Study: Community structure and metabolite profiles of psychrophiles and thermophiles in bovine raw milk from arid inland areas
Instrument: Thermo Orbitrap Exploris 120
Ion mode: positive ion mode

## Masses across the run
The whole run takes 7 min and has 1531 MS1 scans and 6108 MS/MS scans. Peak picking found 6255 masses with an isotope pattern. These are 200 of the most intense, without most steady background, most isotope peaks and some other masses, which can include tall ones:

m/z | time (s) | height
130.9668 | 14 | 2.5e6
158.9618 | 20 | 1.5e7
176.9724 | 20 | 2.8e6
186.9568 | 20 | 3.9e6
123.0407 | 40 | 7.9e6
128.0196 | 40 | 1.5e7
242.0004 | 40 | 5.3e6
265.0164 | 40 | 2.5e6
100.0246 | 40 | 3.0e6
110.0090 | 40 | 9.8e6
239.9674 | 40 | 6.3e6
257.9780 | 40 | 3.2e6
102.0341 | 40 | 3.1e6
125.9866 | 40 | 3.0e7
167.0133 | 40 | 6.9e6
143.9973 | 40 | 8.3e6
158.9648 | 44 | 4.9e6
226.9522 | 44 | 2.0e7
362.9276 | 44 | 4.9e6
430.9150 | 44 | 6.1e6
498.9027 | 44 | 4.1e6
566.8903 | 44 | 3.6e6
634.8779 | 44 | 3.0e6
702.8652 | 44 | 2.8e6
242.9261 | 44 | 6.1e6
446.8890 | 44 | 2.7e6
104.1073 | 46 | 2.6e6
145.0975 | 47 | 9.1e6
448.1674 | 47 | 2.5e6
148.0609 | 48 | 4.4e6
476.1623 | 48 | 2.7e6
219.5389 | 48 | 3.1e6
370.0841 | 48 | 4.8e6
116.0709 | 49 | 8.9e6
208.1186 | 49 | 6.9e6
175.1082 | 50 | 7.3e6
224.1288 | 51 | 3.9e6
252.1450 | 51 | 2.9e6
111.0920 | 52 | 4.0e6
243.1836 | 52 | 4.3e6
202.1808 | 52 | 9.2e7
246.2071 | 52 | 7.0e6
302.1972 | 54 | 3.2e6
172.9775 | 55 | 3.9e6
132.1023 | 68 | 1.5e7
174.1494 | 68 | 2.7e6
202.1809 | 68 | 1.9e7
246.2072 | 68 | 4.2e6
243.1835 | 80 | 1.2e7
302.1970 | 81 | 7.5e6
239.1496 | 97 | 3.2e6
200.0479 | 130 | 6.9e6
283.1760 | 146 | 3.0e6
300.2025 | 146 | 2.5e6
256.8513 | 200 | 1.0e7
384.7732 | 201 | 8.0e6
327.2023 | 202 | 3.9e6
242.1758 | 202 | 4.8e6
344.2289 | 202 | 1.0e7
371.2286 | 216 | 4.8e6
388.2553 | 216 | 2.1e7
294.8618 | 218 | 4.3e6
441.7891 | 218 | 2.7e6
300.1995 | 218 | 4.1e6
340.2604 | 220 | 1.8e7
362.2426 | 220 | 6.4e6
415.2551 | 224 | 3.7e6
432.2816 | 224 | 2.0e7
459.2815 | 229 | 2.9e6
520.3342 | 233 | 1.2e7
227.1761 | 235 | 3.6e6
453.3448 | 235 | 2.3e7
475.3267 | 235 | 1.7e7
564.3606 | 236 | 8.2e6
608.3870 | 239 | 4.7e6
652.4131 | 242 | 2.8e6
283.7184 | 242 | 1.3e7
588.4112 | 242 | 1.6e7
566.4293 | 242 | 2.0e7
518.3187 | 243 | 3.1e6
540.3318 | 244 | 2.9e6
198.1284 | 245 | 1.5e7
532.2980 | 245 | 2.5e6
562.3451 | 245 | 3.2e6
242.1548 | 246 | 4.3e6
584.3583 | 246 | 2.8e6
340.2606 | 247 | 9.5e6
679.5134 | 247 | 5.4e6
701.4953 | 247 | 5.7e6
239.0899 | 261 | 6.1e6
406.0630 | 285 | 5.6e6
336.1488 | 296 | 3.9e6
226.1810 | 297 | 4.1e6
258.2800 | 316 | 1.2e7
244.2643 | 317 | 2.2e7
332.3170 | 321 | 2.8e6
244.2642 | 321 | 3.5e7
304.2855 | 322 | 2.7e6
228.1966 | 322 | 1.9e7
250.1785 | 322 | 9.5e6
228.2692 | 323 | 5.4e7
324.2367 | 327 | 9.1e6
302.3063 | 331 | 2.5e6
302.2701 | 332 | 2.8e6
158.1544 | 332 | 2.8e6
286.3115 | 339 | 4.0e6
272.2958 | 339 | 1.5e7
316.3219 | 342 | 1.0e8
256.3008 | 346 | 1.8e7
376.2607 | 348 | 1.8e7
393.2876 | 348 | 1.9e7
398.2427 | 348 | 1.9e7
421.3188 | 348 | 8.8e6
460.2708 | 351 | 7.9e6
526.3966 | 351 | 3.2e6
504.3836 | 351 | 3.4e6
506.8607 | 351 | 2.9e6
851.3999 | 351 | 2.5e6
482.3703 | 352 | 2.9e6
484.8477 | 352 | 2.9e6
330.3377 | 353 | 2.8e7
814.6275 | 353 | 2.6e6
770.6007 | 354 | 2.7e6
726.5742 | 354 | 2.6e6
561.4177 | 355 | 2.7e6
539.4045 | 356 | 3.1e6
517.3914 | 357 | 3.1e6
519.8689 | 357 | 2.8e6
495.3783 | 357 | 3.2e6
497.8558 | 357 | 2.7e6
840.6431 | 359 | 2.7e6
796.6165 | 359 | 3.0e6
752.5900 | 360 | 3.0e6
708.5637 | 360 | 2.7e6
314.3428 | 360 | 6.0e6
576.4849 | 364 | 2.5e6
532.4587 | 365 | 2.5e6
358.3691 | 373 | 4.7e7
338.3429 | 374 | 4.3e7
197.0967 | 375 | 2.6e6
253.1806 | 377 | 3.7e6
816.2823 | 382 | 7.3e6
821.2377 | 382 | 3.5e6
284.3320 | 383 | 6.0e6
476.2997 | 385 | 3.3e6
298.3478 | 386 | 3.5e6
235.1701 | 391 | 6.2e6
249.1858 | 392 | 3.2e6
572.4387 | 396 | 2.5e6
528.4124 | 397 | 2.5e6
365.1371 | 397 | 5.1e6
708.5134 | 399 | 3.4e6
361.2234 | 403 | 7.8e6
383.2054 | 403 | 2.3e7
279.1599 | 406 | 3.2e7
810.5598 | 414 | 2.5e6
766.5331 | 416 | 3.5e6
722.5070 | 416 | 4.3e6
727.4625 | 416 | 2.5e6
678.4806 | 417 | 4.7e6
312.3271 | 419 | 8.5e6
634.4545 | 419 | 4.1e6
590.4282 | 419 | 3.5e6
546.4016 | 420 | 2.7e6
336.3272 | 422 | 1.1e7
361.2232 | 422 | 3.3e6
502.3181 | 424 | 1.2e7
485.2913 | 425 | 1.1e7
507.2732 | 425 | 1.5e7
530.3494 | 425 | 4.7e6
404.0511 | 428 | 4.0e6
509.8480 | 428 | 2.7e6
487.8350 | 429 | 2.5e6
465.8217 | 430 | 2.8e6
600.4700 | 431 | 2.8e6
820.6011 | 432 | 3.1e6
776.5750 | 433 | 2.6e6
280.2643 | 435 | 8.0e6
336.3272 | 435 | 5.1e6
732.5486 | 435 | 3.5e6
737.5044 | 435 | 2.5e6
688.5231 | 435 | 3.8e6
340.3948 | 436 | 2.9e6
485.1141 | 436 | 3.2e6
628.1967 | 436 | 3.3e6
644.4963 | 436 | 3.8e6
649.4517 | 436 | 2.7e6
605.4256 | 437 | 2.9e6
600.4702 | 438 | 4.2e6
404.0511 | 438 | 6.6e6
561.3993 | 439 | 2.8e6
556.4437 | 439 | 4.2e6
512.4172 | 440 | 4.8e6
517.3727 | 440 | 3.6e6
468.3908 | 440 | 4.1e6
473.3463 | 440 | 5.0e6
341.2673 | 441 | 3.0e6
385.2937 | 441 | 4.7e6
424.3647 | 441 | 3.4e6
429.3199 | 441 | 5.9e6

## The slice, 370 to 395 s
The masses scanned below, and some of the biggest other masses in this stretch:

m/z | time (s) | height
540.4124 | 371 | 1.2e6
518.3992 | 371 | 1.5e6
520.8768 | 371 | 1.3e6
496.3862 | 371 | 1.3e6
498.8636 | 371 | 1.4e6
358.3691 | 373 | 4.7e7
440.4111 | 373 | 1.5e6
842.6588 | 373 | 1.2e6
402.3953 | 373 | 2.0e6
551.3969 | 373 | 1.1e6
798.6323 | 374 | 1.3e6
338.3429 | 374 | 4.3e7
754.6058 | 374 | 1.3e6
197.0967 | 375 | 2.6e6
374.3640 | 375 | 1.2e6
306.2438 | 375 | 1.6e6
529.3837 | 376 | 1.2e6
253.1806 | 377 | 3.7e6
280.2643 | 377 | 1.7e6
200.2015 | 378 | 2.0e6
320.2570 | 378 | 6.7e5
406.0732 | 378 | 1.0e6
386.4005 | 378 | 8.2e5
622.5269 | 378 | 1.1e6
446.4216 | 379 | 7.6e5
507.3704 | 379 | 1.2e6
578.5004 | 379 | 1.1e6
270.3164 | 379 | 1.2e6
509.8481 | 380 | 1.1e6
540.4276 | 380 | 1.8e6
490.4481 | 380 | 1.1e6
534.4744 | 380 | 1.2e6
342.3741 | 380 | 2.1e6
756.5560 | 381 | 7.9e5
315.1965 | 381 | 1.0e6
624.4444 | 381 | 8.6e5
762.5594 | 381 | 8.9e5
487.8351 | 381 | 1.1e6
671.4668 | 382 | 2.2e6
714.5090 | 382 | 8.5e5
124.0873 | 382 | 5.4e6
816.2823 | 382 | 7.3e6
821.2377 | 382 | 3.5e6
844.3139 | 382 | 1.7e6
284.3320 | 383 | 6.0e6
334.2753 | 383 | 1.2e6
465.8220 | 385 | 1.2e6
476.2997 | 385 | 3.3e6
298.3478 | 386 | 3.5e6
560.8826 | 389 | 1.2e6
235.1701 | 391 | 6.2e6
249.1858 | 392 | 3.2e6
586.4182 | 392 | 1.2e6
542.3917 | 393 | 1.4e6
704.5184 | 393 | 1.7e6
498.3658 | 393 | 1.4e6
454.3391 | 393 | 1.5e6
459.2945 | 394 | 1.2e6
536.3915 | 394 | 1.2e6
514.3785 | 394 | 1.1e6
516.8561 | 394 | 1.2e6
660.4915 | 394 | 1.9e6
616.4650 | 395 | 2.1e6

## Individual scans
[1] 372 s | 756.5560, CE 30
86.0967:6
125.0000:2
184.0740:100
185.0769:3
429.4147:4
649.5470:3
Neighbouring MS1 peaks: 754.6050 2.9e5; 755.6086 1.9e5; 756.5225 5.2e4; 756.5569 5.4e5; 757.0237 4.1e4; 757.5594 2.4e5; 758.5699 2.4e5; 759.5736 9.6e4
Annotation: Fragments are those of a phosphatidylcholine. Mass fits PC 34:3, C42H78NO8P, as [M+H]+.
Peak formulas, by exact mass: 184.0740 = C5H15NO4P+ | 86.0967 = C5H12N+

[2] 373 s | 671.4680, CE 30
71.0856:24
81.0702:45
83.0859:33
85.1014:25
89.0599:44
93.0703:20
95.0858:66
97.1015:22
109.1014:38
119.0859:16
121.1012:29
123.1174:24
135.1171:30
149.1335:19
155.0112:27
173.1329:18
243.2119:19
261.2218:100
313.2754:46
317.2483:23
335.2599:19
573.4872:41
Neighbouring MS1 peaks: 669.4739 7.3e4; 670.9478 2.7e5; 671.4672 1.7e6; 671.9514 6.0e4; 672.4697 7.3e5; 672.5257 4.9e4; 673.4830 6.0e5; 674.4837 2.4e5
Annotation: Ion C37H68O8P+, likely [M+H]+ of C37H67O8P; structure open. Confidence 0.99. Likely class: Glycerophospholipids.
Peak formulas, by exact mass: 335.2599 = C21H35O3+ | 317.2483 = C21H33O2+ | 313.2754 = C19H37O3+ | 261.2218 = C18H29O+ | 243.2119 = C18H27+ | 173.1329 = C13H17+ | 155.0112 = C3H8O5P+ | 149.1335 = C11H17+ | 135.1171 = C10H15+ | 123.1174 = C9H15+ | 121.1012 = C9H13+ | 119.0859 = C9H11+ | 109.1014 = C8H13+ | 97.1015 = C7H13+ | 95.0858 = C7H11+ | 93.0703 = C7H9+ | 85.1014 = C6H13+ | 83.0859 = C6H11+ | 81.0702 = C6H9+ | 71.0856 = C5H11+

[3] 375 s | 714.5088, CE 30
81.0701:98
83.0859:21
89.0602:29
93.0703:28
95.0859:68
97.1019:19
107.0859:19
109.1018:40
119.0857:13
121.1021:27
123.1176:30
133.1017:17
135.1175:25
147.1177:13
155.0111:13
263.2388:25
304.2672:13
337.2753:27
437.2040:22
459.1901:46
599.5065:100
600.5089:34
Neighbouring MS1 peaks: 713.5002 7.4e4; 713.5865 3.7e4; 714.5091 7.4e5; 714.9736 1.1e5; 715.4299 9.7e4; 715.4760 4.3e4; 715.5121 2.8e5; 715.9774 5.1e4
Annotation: The ion is C39H73NO8P+. Confidence 0.96. Likely class: Glycerophospholipids.
Peak formulas, by exact mass: 337.2753 = C21H37O3+ | 155.0111 = C3H8O5P+ | 147.1177 = C11H15+ | 135.1175 = C10H15+ | 133.1017 = C10H13+ | 123.1176 = C9H15+ | 121.1021 = C9H13+ | 119.0857 = C9H11+ | 109.1018 = C8H13+ | 107.0859 = C8H11+ | 97.1019 = C7H13+ | 95.0859 = C7H11+ | 93.0703 = C7H9+ | 83.0859 = C6H11+ | 81.0701 = C6H9+

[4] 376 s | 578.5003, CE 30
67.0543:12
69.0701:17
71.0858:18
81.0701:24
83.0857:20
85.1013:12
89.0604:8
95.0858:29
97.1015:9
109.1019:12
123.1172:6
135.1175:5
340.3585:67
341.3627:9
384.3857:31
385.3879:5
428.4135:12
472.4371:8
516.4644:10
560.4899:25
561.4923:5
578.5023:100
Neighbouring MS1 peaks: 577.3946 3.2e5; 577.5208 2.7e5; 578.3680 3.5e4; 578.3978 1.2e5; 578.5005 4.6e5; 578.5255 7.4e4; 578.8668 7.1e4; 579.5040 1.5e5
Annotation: Best formula C32H67NO7 as [M+H]+; not identified further.
Peak formulas, by exact mass: 578.5023 = precursor | 560.4899 = C32H66NO6+ loss of H2O | 516.4644 = C30H62NO5+ loss of C2H6O2 | 472.4371 = C28H58NO4+ | 384.3857 = C24H50NO2+ | 340.3585 = C22H46NO+ | 135.1175 = C10H15+ | 123.1172 = C9H15+ | 109.1019 = C8H13+ | 97.1015 = C7H13+ | 95.0858 = C7H11+ | 85.1013 = C6H13+ | 83.0857 = C6H11+ | 81.0701 = C6H9+ | 71.0858 = C5H11+ | 69.0701 = C5H9+ | 67.0543 = C5H7+

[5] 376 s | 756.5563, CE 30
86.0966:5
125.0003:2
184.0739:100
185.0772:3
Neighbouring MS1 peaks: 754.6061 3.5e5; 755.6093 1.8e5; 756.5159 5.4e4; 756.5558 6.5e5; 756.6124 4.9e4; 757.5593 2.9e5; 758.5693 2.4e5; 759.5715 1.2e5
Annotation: PC 34:3, C42H78NO8P, [M+H]+; phosphatidylcholine by its class-specific fragments.
Peak formulas, by exact mass: 184.0739 = C5H15NO4P+ | 86.0966 = C5H12N+

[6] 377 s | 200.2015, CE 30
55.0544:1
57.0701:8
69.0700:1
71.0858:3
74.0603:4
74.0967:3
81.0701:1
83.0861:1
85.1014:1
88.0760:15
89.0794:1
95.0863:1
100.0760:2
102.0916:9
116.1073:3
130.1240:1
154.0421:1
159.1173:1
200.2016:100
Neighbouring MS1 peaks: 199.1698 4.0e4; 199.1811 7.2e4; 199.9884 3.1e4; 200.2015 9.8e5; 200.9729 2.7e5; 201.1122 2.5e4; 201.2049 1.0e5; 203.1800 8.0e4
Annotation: [M+H]+ of C12H25NO; probably Dodecanamide, CCCCCCCCCCCC(N)=O or a near isomer. Confidence 0.76. Likely class: Fatty Acyls.
Peak formulas, by exact mass: 200.2016 = precursor | 130.1240 = C7H16NO+ loss of C5H10 | 116.1073 = C6H14NO+ loss of C6H12 | 102.0916 = C5H12NO+ loss of C7H14 | 100.0760 = C5H10NO+ | 95.0863 = C7H11+ | 88.0760 = C4H10NO+ | 85.1014 = C6H13+ | 83.0861 = C6H11+ | 81.0701 = C6H9+ | 74.0967 = C4H12N+ | 74.0603 = C3H8NO+ | 71.0858 = C5H11+ | 69.0700 = C5H9+ | 57.0701 = C4H9+

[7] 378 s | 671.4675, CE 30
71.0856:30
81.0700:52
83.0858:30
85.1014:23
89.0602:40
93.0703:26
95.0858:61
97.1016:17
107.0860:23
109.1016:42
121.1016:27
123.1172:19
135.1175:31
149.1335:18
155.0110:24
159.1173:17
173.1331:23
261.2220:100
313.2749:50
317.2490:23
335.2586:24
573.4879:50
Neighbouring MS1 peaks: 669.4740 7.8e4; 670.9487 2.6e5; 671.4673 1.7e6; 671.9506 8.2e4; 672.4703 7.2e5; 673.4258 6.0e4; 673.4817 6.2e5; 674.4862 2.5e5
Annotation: Ion C37H68O8P+, likely [M+H]+ of C37H67O8P; structure open. Confidence 0.99.
Peak formulas, by exact mass: 573.4879 = C37H65O4+ loss of H3PO4 | 335.2586 = C21H35O3+ | 317.2490 = C21H33O2+ | 313.2749 = C19H37O3+ | 261.2220 = C18H29O+ | 173.1331 = C13H17+ | 159.1173 = C12H15+ | 155.0110 = C3H8O5P+ | 149.1335 = C11H17+ | 135.1175 = C10H15+ | 123.1172 = C9H15+ | 121.1016 = C9H13+ | 109.1016 = C8H13+ | 107.0860 = C8H11+ | 97.1016 = C7H13+ | 95.0858 = C7H11+ | 93.0703 = C7H9+ | 85.1014 = C6H13+ | 83.0858 = C6H11+ | 81.0700 = C6H9+ | 71.0856 = C5H11+

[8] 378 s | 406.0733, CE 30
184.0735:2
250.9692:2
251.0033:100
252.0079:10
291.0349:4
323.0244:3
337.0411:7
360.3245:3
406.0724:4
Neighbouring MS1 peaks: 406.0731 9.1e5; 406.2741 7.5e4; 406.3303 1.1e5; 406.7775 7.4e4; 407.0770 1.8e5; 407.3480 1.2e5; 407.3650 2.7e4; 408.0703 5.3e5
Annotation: [M+H]+ of C19H17Cl2N3O3, probably Difenoconazole, CC1COC(Cn2cncn2)(c2ccc(Oc3ccc(Cl)cc3)cc2Cl)O1. Confidence 0.86. Likely class: Benzene and substituted derivatives.
Peak formulas, by exact mass: 406.0724 = precursor | 337.0411 = C17H15Cl2O3+ from *CC1(c2ccc(Oc3ccc(Cl)cc3)cc2Cl)OCC(C)O1 | 251.0033 = C13H9Cl2O+
Possible structures for C19H17Cl2N3O3 [M+H]+ (probability): Difenoconazole, CC1COC(Cn2cncn2)(c2ccc(Oc3ccc(Cl)cc3)cc2Cl)O1 (86%) | CC1COC(Cn2cncn2)(c2ccccc2-c2ccc(O)c(Cl)c2Cl)O1 (4%) | something else (10%)

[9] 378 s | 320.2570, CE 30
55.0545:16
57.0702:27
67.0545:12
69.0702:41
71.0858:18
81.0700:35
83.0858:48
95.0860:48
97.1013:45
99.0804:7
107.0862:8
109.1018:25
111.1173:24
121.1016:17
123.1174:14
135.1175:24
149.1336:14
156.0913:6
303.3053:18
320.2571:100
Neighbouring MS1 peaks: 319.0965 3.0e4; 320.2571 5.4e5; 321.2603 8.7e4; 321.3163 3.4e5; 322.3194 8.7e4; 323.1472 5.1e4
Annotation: Small ions: 123.1174 C9H15+, 121.1016 C9H13+, 111.1173 C8H15+, 109.1018 C8H13+, 107.0862 C8H11+, 99.0804 C6H11O+, 97.1013 C7H13+, 95.0860 C7H11+, 83.0858 C6H11+, 81.0700 C6H9+, 71.0858 C5H11+, 69.0702 C5H9+, 67.0545 C5H7+, 57.0702 C4H9+, 55.0545 C4H7+. Candidate ion formulas, none certain: C18H35NNaO2+ 0.11. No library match.

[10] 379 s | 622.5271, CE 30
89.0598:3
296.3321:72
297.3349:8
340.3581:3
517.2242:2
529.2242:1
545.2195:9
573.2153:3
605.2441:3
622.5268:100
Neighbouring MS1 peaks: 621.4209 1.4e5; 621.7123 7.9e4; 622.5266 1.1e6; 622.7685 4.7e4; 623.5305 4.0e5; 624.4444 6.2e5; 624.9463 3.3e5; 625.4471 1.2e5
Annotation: Candidate ion formulas, none certain: C34H72NO8+ 0.58. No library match.

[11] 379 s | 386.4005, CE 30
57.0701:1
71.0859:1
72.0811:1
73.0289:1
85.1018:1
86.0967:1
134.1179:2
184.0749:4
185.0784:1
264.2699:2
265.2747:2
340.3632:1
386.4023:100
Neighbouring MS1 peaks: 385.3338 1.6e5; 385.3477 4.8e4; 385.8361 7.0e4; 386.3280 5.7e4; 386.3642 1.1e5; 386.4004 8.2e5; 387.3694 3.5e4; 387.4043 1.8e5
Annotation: Small ions: 134.1179 C6H16NO2+, 86.0967 C5H12N+, 85.1018 C6H13+, 73.0289 C3H5O2+, 72.0811 C4H10N+, 71.0859 C5H11+, 57.0701 C4H9+. No confident formula. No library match.

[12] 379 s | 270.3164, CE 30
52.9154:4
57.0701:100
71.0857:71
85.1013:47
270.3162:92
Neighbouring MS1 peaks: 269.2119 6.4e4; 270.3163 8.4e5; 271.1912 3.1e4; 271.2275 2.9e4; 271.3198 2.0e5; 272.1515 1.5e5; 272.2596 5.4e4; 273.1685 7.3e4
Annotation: The ion is C18H40N+. Confidence 1.00.
Peak formulas, by exact mass: 270.3162 = precursor | 85.1013 = C6H13+ | 71.0857 = C5H11+ | 57.0701 = C4H9+

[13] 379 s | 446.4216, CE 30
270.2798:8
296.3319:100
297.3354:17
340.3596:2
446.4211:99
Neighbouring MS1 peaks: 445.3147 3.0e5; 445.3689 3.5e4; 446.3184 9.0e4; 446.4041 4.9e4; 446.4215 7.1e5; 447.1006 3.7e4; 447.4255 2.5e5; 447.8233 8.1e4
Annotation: Ion C26H56NO4+, likely [M+H]+ of C26H55NO4; structure open. Confidence 0.91. Likely class: Organonitrogen compounds.
Peak formulas, by exact mass: 446.4211 = precursor | 296.3319 = C20H42N+ | 270.2798 = C17H36NO+
Possible structures for C26H55NO4 [M+H]+ (probability): CCCCCCCCCCCCCCCCCCNCCOCCOCCOCCO (in silico) (18%) | something else (82%)

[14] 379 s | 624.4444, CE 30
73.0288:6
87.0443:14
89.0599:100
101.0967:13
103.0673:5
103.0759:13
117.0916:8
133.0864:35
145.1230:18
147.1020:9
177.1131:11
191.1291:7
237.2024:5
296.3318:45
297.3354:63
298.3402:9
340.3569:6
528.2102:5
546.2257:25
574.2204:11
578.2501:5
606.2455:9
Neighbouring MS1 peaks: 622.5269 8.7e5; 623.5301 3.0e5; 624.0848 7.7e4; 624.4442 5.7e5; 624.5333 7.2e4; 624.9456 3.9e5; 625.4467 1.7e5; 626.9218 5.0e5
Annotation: Reads as multiply charged ion. Another ion of the same compound would help confirm this. Confidence 0.90.

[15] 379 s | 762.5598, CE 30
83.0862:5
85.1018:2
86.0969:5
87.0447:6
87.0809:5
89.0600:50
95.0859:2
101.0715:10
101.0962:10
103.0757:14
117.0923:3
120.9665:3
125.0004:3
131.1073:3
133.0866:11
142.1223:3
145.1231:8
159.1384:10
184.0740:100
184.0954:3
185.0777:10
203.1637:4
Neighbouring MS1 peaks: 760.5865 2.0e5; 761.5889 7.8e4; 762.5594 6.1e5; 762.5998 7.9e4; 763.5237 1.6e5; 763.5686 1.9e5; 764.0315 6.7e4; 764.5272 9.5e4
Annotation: Small ions: 159.1384 C9H19O2+, 145.1231 C8H17O2+, 133.0866 C6H13O3+, 103.0757 C5H11O2+, 101.0962 C6H13O+, 101.0715 C4H9N2O+, 89.0600 C4H9O2+, 87.0447 C4H7O2+, 86.0969 C5H12N+. Commonly read as 89.0600 (polyethylene glycol unit), though other structures fit. No confident formula. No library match.

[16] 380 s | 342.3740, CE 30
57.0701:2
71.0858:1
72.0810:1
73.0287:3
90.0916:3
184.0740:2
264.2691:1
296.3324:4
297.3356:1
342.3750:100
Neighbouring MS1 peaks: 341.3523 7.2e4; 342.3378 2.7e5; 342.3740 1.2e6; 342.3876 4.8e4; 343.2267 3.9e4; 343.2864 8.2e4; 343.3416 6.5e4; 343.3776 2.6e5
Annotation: Losses from the precursor: C2H6O to 296.3324. Small ions: 90.0916 C4H12NO+, 73.0287 C3H5O2+, 72.0810 C4H10N+, 71.0858 C5H11+, 57.0701 C4H9+. No confident formula. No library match.

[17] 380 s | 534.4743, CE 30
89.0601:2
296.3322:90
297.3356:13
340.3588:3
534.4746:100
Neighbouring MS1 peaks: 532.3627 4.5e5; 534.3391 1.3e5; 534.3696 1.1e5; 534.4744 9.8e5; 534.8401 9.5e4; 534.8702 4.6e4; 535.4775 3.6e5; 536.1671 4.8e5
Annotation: Candidate ion formulas, none certain: C30H64NO6+ 0.84. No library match.

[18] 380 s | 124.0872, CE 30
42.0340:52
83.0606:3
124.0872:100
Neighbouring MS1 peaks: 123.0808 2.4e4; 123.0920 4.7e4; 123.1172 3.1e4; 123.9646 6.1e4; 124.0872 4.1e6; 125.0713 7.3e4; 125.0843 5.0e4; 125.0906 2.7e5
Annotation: Ion C6H10N3+, likely [M+H]+ of C6H9N3; structure open. Confidence 0.92.
Peak formulas, by exact mass: 124.0872 = precursor | 83.0606 = C4H7N2+ loss of C2H3N | 42.0340 = C2H4N+ loss of C4H6N2
Possible structures for C6H9N3 [M+H]+ (probability): 2,4,6-trimethyl-1,3,5-triazine, Cc1nc(C)nc(C)n1 (43%) | 3,3'-Iminobispropanenitrile, N#CCCNCCC#N (10%) | 2,5-dimethylpyrimidin-4-amine, Cc1ncc(C)c(N)n1 (3%) | something else (44%)

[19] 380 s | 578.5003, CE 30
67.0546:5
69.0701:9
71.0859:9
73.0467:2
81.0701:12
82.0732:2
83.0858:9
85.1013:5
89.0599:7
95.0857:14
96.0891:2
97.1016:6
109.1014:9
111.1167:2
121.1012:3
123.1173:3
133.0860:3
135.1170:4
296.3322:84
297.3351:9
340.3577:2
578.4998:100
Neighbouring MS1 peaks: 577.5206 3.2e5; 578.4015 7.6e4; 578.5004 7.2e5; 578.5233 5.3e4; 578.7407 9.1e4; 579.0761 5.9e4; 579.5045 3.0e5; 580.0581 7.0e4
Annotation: The ion is best explained as C32H68NO7+.
Peak formulas, by exact mass: 578.4998 = precursor | 296.3322 = C20H42N+ | 135.1170 = C10H15+ | 123.1173 = C9H15+ | 109.1014 = C8H13+ | 97.1016 = C7H13+ | 95.0857 = C7H11+ | 85.1013 = C6H13+ | 83.0858 = C6H11+ | 81.0701 = C6H9+ | 71.0859 = C5H11+ | 69.0701 = C5H9+ | 67.0546 = C5H7+

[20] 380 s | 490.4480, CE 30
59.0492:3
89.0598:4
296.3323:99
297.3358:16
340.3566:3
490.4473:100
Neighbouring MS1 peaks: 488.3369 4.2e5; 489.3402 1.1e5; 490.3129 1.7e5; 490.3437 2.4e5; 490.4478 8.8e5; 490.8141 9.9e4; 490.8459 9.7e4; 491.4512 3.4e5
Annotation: Ion C28H60NO5+, likely [M+H]+ of C28H59NO5; structure open. Confidence 0.93.
Peak formulas, by exact mass: 490.4473 = precursor | 296.3323 = C20H42N+
Possible structures for C28H59NO5 [M+H]+ (probability): CCCCCCCCCCCCCCCCCCNCCOCCOCCOCCOCCO (in silico) (17%) | something else (83%)

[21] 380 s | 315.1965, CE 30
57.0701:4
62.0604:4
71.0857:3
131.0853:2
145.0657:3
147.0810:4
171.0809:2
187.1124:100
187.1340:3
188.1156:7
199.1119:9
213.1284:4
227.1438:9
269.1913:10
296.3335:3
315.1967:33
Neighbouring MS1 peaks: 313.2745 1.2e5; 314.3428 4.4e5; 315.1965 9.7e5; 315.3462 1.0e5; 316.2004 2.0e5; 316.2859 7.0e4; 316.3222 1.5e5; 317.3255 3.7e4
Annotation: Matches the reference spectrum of 1,4a-dimethyl-9-oxo-7-propan-2-yl-3,4,10,10a-tetrahydro-2H-phenanthrene-1-carboxylic acid. Formula C20H26O3, ion [M+H]+, structure CC(C)c1ccc2c(c1)C(=O)CC1C(C)(C(=O)O)CCCC21C. (Lipids and lipid-like molecules / Prenol lipids).
Peak formulas, by exact mass: 315.1967 = precursor | 269.1913 = C19H25O+ loss of CH2O2 | 227.1438 = C16H19O+ loss of C4H8O2 | 213.1284 = C15H17O+ | 199.1119 = C14H15O+ | 187.1124 = C13H15O+ | 171.0809 = C12H11O+ | 147.0810 = C10H11O+ | 145.0657 = C10H9O+ | 131.0853 = C10H11+

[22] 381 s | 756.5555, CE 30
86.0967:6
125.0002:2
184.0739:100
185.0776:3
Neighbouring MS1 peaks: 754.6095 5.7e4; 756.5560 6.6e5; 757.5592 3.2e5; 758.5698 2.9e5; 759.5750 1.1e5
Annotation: Ion C42H79NO8P+, likely [M+H]+ of C42H78NO8P; structure open. Confidence 0.98. Likely class: Glycerophospholipids.
Peak formulas, by exact mass: 184.0739 = C5H15NO4P+ | 86.0967 = C5H12N+

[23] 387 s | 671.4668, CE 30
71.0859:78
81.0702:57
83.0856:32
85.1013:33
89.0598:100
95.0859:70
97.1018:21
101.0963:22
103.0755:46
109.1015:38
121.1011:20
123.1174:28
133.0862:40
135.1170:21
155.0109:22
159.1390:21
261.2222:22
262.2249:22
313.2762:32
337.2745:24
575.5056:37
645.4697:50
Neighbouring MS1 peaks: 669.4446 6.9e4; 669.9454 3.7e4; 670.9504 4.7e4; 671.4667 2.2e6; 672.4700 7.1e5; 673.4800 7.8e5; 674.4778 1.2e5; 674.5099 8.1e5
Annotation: Probably PA 34:3, C37H67O8P, as [M+H]+. A better scan would help confirm this. Confidence 0.84.
Peak formulas, by exact mass: 575.5056 = C37H67O4+ loss of HO4P | 337.2745 = C21H37O3+ | 261.2222 = C18H29O+ | 159.1390 = C9H19O2+ | 155.0109 = C3H8O5P+ | 135.1170 = C10H15+ | 123.1174 = C9H15+ | 121.1011 = C9H13+ | 109.1015 = C8H13+ | 103.0755 = C5H11O2+ | 101.0963 = C6H13O+ | 97.1018 = C7H13+ | 95.0859 = C7H11+ | 85.1013 = C6H13+ | 83.0856 = C6H11+ | 81.0702 = C6H9+ | 71.0859 = C5H11+

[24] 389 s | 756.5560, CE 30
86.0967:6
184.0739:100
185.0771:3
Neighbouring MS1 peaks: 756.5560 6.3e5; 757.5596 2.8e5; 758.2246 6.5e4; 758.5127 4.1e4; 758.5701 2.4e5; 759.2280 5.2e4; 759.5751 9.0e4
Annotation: Ion C42H79NO8P+, likely [M+H]+ of C42H78NO8P; structure open. Confidence 0.95. Likely class: Glycerophospholipids.
Peak formulas, by exact mass: 184.0739 = C5H15NO4P+ | 86.0967 = C5H12N+

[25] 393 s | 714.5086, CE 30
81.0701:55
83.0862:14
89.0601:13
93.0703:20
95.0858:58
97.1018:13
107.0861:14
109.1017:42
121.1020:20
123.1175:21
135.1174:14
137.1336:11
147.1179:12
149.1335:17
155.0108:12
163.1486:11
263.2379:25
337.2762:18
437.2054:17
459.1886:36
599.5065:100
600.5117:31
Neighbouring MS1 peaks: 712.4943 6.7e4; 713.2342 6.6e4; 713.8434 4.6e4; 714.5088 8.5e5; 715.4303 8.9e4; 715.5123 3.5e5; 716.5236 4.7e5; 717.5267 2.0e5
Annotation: The ion is C39H73NO8P+. Confidence 0.96. Likely class: Glycerophospholipids.
Peak formulas, by exact mass: 263.2379 = C18H31O+ | 163.1486 = C12H19+ | 155.0108 = C3H8O5P+ | 149.1335 = C11H17+ | 147.1179 = C11H15+ | 137.1336 = C10H17+ | 135.1174 = C10H15+ | 123.1175 = C9H15+ | 121.1020 = C9H13+ | 109.1017 = C8H13+ | 107.0861 = C8H11+ | 97.1018 = C7H13+ | 95.0858 = C7H11+ | 93.0703 = C7H9+ | 83.0862 = C6H11+ | 81.0701 = C6H9+

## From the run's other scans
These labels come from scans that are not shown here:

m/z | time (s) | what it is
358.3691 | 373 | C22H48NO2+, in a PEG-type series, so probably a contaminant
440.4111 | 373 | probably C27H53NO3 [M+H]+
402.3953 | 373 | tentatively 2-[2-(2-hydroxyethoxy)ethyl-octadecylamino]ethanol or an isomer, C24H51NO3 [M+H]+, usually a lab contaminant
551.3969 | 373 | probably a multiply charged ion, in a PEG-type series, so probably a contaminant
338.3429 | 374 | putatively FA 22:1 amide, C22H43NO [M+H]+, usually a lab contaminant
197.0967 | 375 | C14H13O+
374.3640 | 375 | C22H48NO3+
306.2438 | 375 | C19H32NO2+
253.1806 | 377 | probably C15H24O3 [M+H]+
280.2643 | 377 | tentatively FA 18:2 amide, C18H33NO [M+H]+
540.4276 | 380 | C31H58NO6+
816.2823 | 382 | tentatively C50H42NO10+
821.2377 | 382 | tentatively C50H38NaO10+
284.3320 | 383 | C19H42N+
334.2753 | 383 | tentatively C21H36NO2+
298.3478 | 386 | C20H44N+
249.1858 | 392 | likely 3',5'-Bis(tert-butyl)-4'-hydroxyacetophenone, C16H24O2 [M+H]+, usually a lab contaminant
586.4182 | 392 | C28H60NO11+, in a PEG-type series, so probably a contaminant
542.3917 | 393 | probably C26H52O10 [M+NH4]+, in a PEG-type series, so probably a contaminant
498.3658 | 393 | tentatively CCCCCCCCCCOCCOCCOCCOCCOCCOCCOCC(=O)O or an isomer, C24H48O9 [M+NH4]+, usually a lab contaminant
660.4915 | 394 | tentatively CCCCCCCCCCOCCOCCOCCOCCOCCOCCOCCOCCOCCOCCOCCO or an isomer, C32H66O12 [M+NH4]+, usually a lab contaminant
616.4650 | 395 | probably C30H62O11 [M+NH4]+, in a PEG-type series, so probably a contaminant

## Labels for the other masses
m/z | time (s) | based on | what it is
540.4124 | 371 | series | likely a PEG-type polymer or detergent, one of a series 44.026 Da apart in neutral mass
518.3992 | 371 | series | likely a PEG-type polymer or detergent, one of a series 44.026 Da apart in neutral mass
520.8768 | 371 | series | likely a PEG-type polymer or detergent, one of a series 44.026 Da apart in neutral mass
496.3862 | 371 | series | likely a PEG-type polymer or detergent, one of a series 44.026 Da apart in neutral mass
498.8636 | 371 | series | likely a PEG-type polymer or detergent, one of a series 44.026 Da apart in neutral mass
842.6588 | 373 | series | likely a PEG-type polymer or detergent, one of a series 44.026 Da apart in neutral mass
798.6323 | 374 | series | likely a PEG-type polymer or detergent, one of a series 44.026 Da apart in neutral mass
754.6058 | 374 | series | likely a PEG-type polymer or detergent, one of a series 44.026 Da apart in neutral mass
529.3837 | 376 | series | likely a PEG-type polymer or detergent, one of a series 44.026 Da apart in neutral mass
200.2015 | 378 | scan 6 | likely Dodecanamide or an isomer, C12H25NO [M+H]+, usually a lab contaminant
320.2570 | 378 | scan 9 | not assigned
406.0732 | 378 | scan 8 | likely Difenoconazole, C19H17Cl2N3O3 [M+H]+
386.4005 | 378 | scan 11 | not assigned
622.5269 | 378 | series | likely a PEG-type polymer or detergent, one of a series 44.026 Da apart in neutral mass
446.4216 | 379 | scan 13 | probably C26H55NO4 [M+H]+, in a PEG-type series, so probably a contaminant
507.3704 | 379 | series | likely a PEG-type polymer or detergent, one of a series 44.026 Da apart in neutral mass
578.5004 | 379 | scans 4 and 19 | probably C32H67NO7 [M+H]+, in a PEG-type series, so probably a contaminant
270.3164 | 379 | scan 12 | C18H40N+
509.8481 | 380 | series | likely a PEG-type polymer or detergent, one of a series 44.026 Da apart in neutral mass
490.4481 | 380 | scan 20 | probably C28H59NO5 [M+H]+, in a PEG-type series, so probably a contaminant
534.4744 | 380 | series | likely a PEG-type polymer or detergent, one of a series 44.026 Da apart in neutral mass
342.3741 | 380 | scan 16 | not assigned
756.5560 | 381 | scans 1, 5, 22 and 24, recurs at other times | PC 34:3, C42H78NO8P [M+H]+ (perhaps background, or a peak's tail)
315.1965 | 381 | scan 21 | putatively 1,4a-dimethyl-9-oxo-7-propan-2-yl-3,4,10,10a-tetrahydro-2H-phenanthrene-1-carboxylic acid, C20H26O3 [M+H]+
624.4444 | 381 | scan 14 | probably a multiply charged ion, in a PEG-type series, so probably a contaminant
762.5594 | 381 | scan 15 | not assigned
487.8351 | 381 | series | likely a PEG-type polymer or detergent, one of a series 44.026 Da apart in neutral mass
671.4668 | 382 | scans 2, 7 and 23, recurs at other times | likely PA 34:3, C37H67O8P [M+H]+ (perhaps background, or a peak's tail)
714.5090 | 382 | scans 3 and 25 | C39H73NO8P+
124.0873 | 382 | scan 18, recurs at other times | probably C6H9N3 [M+H]+ (perhaps background, or a peak's tail)
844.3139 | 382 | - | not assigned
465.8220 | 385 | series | likely a PEG-type polymer or detergent, one of a series 44.026 Da apart in neutral mass
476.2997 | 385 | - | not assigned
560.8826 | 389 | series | likely a PEG-type polymer or detergent, one of a series 44.026 Da apart in neutral mass
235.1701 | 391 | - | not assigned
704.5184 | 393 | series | likely a PEG-type polymer or detergent, one of a series 44.026 Da apart in neutral mass
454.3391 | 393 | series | likely a PEG-type polymer or detergent, one of a series 44.026 Da apart in neutral mass
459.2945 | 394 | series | likely a PEG-type polymer or detergent, one of a series 44.026 Da apart in neutral mass
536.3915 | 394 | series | likely a PEG-type polymer or detergent, one of a series 44.026 Da apart in neutral mass
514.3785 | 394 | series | likely a PEG-type polymer or detergent, one of a series 44.026 Da apart in neutral mass
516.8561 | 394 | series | likely a PEG-type polymer or detergent, one of a series 44.026 Da apart in neutral mass